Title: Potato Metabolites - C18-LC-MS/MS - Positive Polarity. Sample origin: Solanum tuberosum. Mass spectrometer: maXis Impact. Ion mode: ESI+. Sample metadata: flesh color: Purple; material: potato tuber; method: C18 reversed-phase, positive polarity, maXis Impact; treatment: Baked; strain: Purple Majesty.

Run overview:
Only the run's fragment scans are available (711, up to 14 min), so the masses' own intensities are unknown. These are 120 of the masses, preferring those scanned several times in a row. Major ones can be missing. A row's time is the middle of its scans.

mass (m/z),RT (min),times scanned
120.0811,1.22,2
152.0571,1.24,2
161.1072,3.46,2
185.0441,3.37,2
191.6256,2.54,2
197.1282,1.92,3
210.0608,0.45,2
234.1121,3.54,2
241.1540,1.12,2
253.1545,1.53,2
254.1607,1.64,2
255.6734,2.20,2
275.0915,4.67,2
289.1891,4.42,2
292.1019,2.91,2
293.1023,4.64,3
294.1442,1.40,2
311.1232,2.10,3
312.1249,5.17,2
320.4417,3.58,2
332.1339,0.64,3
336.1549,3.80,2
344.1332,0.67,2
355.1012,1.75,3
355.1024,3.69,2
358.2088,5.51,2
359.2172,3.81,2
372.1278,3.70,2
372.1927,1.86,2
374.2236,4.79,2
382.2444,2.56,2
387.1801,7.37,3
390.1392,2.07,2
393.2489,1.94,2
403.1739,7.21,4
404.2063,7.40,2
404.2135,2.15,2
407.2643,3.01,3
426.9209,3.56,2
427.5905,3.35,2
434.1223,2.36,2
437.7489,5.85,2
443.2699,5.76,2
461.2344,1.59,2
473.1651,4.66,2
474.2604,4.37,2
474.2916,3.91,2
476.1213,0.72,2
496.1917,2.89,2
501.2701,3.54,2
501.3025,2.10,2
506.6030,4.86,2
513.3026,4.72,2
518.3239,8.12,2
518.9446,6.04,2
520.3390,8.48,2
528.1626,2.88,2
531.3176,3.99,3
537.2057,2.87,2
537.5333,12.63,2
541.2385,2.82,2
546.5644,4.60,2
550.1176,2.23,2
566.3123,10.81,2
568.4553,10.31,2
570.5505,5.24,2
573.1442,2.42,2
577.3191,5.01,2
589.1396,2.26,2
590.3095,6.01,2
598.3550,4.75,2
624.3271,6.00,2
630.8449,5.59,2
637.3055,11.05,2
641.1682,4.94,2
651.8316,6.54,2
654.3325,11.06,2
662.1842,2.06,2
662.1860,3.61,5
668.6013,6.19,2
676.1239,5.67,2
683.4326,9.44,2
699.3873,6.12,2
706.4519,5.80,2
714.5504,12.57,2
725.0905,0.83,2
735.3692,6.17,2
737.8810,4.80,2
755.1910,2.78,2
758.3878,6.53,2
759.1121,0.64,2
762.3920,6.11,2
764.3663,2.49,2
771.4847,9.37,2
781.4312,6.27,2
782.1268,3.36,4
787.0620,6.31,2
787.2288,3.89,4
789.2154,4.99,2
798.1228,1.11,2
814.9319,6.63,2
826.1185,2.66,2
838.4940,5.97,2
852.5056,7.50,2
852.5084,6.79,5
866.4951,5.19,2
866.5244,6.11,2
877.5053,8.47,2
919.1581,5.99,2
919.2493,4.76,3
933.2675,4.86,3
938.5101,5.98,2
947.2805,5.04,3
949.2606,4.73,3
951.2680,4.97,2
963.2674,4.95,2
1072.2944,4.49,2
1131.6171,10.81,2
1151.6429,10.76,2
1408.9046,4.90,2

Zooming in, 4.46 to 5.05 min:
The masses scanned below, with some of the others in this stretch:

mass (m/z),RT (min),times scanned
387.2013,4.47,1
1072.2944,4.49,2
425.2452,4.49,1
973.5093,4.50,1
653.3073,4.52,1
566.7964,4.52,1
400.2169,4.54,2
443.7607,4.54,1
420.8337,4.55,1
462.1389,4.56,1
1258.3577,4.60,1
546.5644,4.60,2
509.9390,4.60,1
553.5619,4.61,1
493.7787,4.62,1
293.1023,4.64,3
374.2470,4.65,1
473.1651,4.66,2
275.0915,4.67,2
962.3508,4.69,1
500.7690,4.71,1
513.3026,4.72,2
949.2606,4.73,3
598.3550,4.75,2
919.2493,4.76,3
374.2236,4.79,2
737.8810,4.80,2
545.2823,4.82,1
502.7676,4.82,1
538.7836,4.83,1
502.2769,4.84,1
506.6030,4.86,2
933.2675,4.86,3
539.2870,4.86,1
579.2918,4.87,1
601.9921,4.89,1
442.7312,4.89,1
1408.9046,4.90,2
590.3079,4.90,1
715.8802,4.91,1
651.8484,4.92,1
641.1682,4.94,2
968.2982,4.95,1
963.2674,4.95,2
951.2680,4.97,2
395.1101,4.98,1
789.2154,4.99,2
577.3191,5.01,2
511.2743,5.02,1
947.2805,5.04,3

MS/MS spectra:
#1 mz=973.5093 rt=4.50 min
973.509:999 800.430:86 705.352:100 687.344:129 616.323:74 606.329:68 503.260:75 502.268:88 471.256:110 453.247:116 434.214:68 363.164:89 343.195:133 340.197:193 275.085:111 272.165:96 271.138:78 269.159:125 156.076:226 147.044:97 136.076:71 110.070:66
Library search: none. No formula scored well. Fragments with one fitting formula: 136.076 C8H10NO+. Often a marker: 136.076 (tyrosine immonium); isomers are possible.

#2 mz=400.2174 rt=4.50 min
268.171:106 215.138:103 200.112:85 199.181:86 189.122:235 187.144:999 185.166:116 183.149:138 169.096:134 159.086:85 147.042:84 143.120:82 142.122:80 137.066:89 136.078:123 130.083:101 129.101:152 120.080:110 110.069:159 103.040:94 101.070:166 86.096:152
The ion is C16H34NO10+. This scan alone may not settle the call. Some main peaks are unassigned, so the spectrum may be mixed.

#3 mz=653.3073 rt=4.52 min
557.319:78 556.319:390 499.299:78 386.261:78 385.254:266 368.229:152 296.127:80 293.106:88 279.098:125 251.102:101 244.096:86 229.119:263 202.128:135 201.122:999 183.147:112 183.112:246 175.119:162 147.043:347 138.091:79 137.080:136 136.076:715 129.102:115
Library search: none. No formula scored well.

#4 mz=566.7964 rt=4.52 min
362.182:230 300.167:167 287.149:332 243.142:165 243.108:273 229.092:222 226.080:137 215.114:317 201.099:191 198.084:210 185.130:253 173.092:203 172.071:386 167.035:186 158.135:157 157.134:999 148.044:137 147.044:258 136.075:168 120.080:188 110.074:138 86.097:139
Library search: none. No formula scored well. Fragments with one fitting formula: 86.097 C5H12N+.

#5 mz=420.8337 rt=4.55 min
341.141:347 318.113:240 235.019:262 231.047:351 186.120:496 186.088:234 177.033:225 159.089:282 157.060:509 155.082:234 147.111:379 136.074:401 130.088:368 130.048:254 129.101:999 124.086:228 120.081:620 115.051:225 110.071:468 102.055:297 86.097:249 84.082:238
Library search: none. No formula scored well. Fragments with one fitting formula: 102.055 C4H8NO2+, 86.097 C5H12N+, 84.082 C5H10N+. Often a marker: 86.097 (leucine or isoleucine immonium), 84.082 (lysine or pipecolate immonium); isomers are possible.

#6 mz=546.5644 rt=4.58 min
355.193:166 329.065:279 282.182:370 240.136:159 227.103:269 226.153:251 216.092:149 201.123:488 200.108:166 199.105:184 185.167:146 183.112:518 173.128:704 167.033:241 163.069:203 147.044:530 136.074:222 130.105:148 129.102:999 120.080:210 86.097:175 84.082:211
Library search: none. No formula scored well. Fragments with one fitting formula: 86.097 C5H12N+, 84.082 C5H10N+. Often a marker: 86.097 (leucine or isoleucine immonium), 84.082 (lysine or pipecolate immonium); isomers are possible.

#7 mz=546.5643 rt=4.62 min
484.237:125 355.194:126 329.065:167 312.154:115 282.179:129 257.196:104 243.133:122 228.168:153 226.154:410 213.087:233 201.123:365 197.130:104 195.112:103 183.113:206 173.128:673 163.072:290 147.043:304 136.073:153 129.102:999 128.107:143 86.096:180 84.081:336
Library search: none. No formula scored well. Fragments with one fitting formula: 86.096 C5H12N+, 84.081 C5H10N+. Often a marker: 86.096 (leucine or isoleucine immonium), 84.081 (lysine or pipecolate immonium); isomers are possible.

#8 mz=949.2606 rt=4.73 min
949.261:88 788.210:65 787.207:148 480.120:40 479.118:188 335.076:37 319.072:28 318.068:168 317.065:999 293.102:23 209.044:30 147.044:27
Tentatively COc1cc(-c2[o+]c3cc(O)cc(OC4OC(CO)C(O)C(O)C4O)c3cc2OC2OC(COC3OC(C)C(OC(=O)C=Cc4ccc(O)c(O)c4)C(O)C3O)C(O)C(O)C2O)cc(O)c1O or a related isomer (C43H49O24, [M]+). (p = 0.53). Class: Flavonoids.
Assigned peaks:
- 317.065 = C16H13O7+
- 479.118 = C22H23O12+
- 787.207 = C37H39O19+
- 949.261 = precursor
Ranked candidates for C43H49O24 [M]+:
- 38% COc1cc(-c2[o+]c3cc(O)cc(OC4OC(CO)C(O)C(O)C4O)c3cc2OC2OC(COC3OC(C)C(OC(=O)C=Cc4ccc(O)c(O)c4)C(O)C3O)C(O)C(O)C2O)cc(O)c1O
- 6% COc1cc(-c2[o+]c3cc(O)cc(OC4OC(CO)C(O)C(O)C4O)c3cc2OC2OC(COC3OC(C)C(O)C(O)C3O)C(O)C(OC(=O)C=Cc3ccc(O)c(O)c3)C2O)cc(O)c1O
- 56% something else

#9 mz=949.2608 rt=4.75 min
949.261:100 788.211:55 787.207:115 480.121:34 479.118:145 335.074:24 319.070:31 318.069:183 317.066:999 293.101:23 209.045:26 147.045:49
Tentatively COc1cc(-c2[o+]c3cc(O)cc(OC4OC(CO)C(O)C(O)C4O)c3cc2OC2OC(COC3OC(C)C(OC(=O)C=Cc4ccc(O)c(O)c4)C(O)C3O)C(O)C(O)C2O)cc(O)c1O or a related isomer (C43H49O24, [M]+). (p = 0.53). Class: Flavonoids.
Assigned peaks:
- 147.045 = C9H7O2+
- 317.066 = C16H13O7+
- 479.118 = C22H23O12+
- 787.207 = C37H39O19+
- 949.261 = precursor
Ranked candidates for C43H49O24 [M]+:
- 38% COc1cc(-c2[o+]c3cc(O)cc(OC4OC(CO)C(O)C(O)C4O)c3cc2OC2OC(COC3OC(C)C(OC(=O)C=Cc4ccc(O)c(O)c4)C(O)C3O)C(O)C(O)C2O)cc(O)c1O
- 6% COc1cc(-c2[o+]c3cc(O)cc(OC4OC(CO)C(O)C(O)C4O)c3cc2OC2OC(COC3OC(C)C(O)C(O)C3O)C(O)C(OC(=O)C=Cc3ccc(O)c(O)c3)C2O)cc(O)c1O
- 56% something else

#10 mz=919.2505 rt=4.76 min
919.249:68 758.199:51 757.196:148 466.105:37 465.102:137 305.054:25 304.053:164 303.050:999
Tentatively Delphinidin-3-coumaroyl rutinoside-5-glucoside, CC1OC(OCC2OC(Oc3cc4c(OC5OC(CO)C(O)C(O)C5O)cc(O)cc4[o+]c3-c3cc(O)c(O)c(O)c3)C(O)C(O)C2O)C(O)C(O)C1OC(=O)C=Cc1ccc(O)cc1 or a related isomer (C42H47O23, [M]+). (p = 0.54). Class: Flavonoids.
Assigned peaks:
- 303.050 = C15H11O7+
- 465.102 = C21H21O12+
- 757.196 = C36H37O18+
- 919.249 = precursor

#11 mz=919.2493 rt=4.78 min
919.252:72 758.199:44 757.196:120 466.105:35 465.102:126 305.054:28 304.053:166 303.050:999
Tentatively Delphinidin-3-coumaroyl rutinoside-5-glucoside, CC1OC(OCC2OC(Oc3cc4c(OC5OC(CO)C(O)C(O)C5O)cc(O)cc4[o+]c3-c3cc(O)c(O)c(O)c3)C(O)C(O)C2O)C(O)C(O)C1OC(=O)C=Cc1ccc(O)cc1 or a related isomer (C42H47O23, [M]+). (p = 0.54). Class: Flavonoids.
Assigned peaks:
- 303.050 = C15H11O7+
- 465.102 = C21H21O12+
- 757.196 = C36H37O18+
- 919.252 = precursor

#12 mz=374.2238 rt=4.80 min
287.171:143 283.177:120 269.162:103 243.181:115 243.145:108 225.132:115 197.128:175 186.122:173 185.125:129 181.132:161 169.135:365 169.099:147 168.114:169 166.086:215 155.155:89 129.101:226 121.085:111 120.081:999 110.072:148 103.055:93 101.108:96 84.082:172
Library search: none. No formula scored well. Fragments with one fitting formula: 155.155 C9H19N2+, 103.055 C8H7+, 101.108 C5H13N2+, 84.082 C5H10N+. Often a marker: 84.082 (lysine or pipecolate immonium); isomers are possible.

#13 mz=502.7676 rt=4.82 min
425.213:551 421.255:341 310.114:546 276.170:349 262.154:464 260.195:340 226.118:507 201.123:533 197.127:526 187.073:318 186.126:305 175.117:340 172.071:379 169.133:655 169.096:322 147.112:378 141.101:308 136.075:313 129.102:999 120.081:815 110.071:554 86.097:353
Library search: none. No formula scored well. Fragments with one fitting formula: 147.112 C6H15N2O2+, 86.097 C5H12N+. Often a marker: 86.097 (leucine or isoleucine immonium); isomers are possible.

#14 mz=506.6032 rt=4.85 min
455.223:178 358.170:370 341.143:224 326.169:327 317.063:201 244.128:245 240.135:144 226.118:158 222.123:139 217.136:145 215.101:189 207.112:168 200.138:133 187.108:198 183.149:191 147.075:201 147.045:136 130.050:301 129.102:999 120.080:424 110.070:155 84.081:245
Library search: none. No formula scored well. Fragments with one fitting formula: 130.050 C5H8NO3+, 84.081 C5H10N+. Often a marker: 84.081 (lysine or pipecolate immonium); isomers are possible.

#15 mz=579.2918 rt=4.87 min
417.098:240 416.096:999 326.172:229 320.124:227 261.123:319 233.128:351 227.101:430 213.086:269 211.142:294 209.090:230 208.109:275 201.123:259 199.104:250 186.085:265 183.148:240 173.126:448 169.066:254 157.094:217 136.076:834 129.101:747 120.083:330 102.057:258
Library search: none. No formula scored well.

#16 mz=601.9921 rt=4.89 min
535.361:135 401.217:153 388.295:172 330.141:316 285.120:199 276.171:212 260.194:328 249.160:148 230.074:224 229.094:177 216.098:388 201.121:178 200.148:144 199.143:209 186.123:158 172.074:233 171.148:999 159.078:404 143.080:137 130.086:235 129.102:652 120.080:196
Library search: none. No formula scored well.

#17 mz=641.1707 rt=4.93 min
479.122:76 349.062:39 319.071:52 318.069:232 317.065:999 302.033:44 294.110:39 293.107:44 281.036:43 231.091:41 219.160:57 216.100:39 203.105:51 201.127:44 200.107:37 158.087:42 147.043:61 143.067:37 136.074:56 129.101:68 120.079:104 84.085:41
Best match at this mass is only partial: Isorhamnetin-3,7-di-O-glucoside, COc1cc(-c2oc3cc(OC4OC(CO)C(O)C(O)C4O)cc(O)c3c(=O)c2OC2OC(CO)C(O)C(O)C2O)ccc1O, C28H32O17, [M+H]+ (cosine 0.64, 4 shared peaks). No formula scored well. Mass differences fit C12H20O10 to 317.065.

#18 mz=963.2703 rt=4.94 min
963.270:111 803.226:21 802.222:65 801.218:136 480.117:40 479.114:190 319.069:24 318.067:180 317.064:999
Tentatively COc1cc(C=CC(=O)OC2C(C)OC(OCC3OC(Oc4cc5c(OC6OC(CO)C(O)C(O)C6O)cc(O)cc5[o+]c4-c4cc(O)c(O)c(OC)c4)C(O)C(O)C3O)C(O)C2O)ccc1O or a related isomer (C44H51O24, [M]+). (p = 0.53). Class: Flavonoids.
Assigned peaks:
- 317.064 = C16H13O7+
- 479.114 = C29H19O7+
- 801.218 = C38H41O19+
- 963.270 = precursor
Ranked candidates for C44H51O24 [M]+:
- 33% COc1cc(C=CC(=O)OC2C(C)OC(OCC3OC(Oc4cc5c(OC6OC(CO)C(O)C(O)C6O)cc(O)cc5[o+]c4-c4cc(O)c(O)c(OC)c4)C(O)C(O)C3O)C(O)C2O)ccc1O
- 4% COc1ccc(C=CC(=O)OC2C(C)OC(OCC3OC(Oc4cc5c(OC6OC(CO)C(O)C(O)C6O)cc(O)cc5[o+]c4-c4cc(O)c(O)c(OC)c4)C(O)C(O)C3O)C(O)C2O)cc1O
- 4% COc1cc(C=CC(=O)OC2C(O)C(C)OC(OC3C(CO)OC(Oc4cc5c(OC6OC(CO)C(O)C(O)C6O)cc(O)cc5[o+]c4-c4cc(O)c(O)c(OC)c4)C(O)C3O)C2O)ccc1O
- 59% something else

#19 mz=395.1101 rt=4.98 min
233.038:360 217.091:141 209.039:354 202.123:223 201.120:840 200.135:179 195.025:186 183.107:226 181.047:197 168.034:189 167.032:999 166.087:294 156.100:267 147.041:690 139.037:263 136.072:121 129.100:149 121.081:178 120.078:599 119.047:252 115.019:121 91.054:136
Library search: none. No formula scored well. Fragments with one fitting formula: 91.054 C7H7+.

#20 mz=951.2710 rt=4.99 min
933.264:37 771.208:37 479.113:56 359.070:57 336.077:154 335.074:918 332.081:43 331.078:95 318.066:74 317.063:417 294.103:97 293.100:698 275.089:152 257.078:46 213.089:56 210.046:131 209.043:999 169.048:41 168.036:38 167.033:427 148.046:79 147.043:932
Likely formula C43H50O24 ([M+H]+, ion C43H51O24+). (p = 0.81). Class: Flavonoids.
Assigned peaks:
- 147.043 = C9H7O2+
- 167.033 = C8H7O4+
- 209.043 = C10H9O5+
- 293.100 = C15H17O6+
- 335.074 = C16H15O8+
- 479.113 = C29H19O7+

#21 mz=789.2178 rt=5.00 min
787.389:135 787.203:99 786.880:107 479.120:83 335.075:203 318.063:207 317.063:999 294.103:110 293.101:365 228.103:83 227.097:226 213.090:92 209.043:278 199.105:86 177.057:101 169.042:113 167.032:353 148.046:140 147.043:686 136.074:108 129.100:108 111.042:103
Likely formula C37H40O19 ([M+H]+, ion C37H41O19+). This scan alone may not settle the call. (p = 0.77).
Assigned peaks:
- 147.043 = C9H7O2+
- 209.043 = C10H9O5+
- 213.090 = C14H13O2+
- 293.101 = C15H17O6+
- 317.063 = C16H13O7+
- 335.075 = C16H15O8+
- 479.120 = C22H23O12+
Ranked candidates for C37H40O19 [M+H]+:
- 13% COc1cc(C2=C(OC3OC(COC(=O)C=Cc4ccc(O)cc4)C(O)C(O)C3O)C=C3C(OC4OC(CO)C(O)C(O)C4O)=CC(O)=CC3O2)cc(O)c1O
- 87% something else

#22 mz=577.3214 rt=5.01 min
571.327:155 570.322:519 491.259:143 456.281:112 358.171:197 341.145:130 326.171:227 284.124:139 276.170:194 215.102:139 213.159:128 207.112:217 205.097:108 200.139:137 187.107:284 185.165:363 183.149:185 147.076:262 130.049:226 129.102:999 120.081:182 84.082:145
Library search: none. No formula scored well. Fragments with one fitting formula: 147.076 C5H11N2O3+, 130.049 C5H8NO3+, 84.082 C5H10N+.

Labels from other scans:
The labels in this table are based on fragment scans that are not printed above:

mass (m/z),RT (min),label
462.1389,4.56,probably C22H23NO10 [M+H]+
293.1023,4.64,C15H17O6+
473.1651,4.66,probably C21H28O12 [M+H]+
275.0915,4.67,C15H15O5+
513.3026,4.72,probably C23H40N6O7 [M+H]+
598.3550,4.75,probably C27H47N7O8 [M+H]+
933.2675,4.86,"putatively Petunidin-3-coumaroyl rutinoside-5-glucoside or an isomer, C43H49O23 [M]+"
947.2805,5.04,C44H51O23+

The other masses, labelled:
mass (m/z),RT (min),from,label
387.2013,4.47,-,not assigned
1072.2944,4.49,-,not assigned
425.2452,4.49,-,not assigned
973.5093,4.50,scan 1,not assigned
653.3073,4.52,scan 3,not assigned
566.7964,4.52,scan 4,not assigned
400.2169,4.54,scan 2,probably C16H34NO10+ (the spectrum may be mixed)
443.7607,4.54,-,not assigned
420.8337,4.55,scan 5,not assigned
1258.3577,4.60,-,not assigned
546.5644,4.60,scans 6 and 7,not assigned
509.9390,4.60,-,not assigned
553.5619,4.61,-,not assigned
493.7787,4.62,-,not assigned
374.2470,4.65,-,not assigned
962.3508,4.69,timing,probably [2M+NH4]+ of the molecule that gives 473.1651 (C21H28O12)
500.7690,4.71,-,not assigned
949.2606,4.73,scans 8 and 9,"tentatively COc1cc(-c2[o+]c3cc(O)cc(OC4OC(CO)C(O)C(O)C4O)c3cc2OC2OC(COC3OC(C)C(OC(=O)C=Cc4ccc(O)c(O)c4)C(O)C3O)C(O)C(O)C2O)cc(O)c1O or an isomer, C43H49O24 [M]+"
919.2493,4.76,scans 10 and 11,"tentatively Delphinidin-3-coumaroyl rutinoside-5-glucoside or an isomer, C42H47O23 [M]+"
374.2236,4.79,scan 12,not assigned
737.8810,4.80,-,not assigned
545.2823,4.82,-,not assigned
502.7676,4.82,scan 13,not assigned
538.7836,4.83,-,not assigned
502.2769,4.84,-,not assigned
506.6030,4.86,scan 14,not assigned
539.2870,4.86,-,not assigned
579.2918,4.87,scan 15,not assigned
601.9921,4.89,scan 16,not assigned
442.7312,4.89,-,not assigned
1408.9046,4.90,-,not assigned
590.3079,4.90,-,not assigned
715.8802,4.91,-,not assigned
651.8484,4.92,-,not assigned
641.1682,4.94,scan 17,not assigned
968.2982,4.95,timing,probably [M+NH4]+ of the molecule that gives 951.2680 (C43H50O24)
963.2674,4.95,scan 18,"tentatively COc1cc(C=CC(=O)OC2C(C)OC(OCC3OC(Oc4cc5c(OC6OC(CO)C(O)C(O)C6O)cc(O)cc5[o+]c4-c4cc(O)c(O)c(OC)c4)C(O)C(O)C3O)C(O)C2O)ccc1O or an isomer, C44H51O24 [M]+"
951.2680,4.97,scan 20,probably C43H50O24 [M+H]+
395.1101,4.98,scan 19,not assigned
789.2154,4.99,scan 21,probably C37H40O19 [M+H]+
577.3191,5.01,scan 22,not assigned
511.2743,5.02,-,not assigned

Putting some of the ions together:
- At 4.66 min, 2 masses probably come from one molecule, C21H28O12: 473.1651 [M+H]+ and 962.3508 [2M+NH4]+.
- At 4.97 min, 2 masses probably come from one molecule, C43H50O24: 951.2680 [M+H]+ and 968.2982 [M+NH4]+.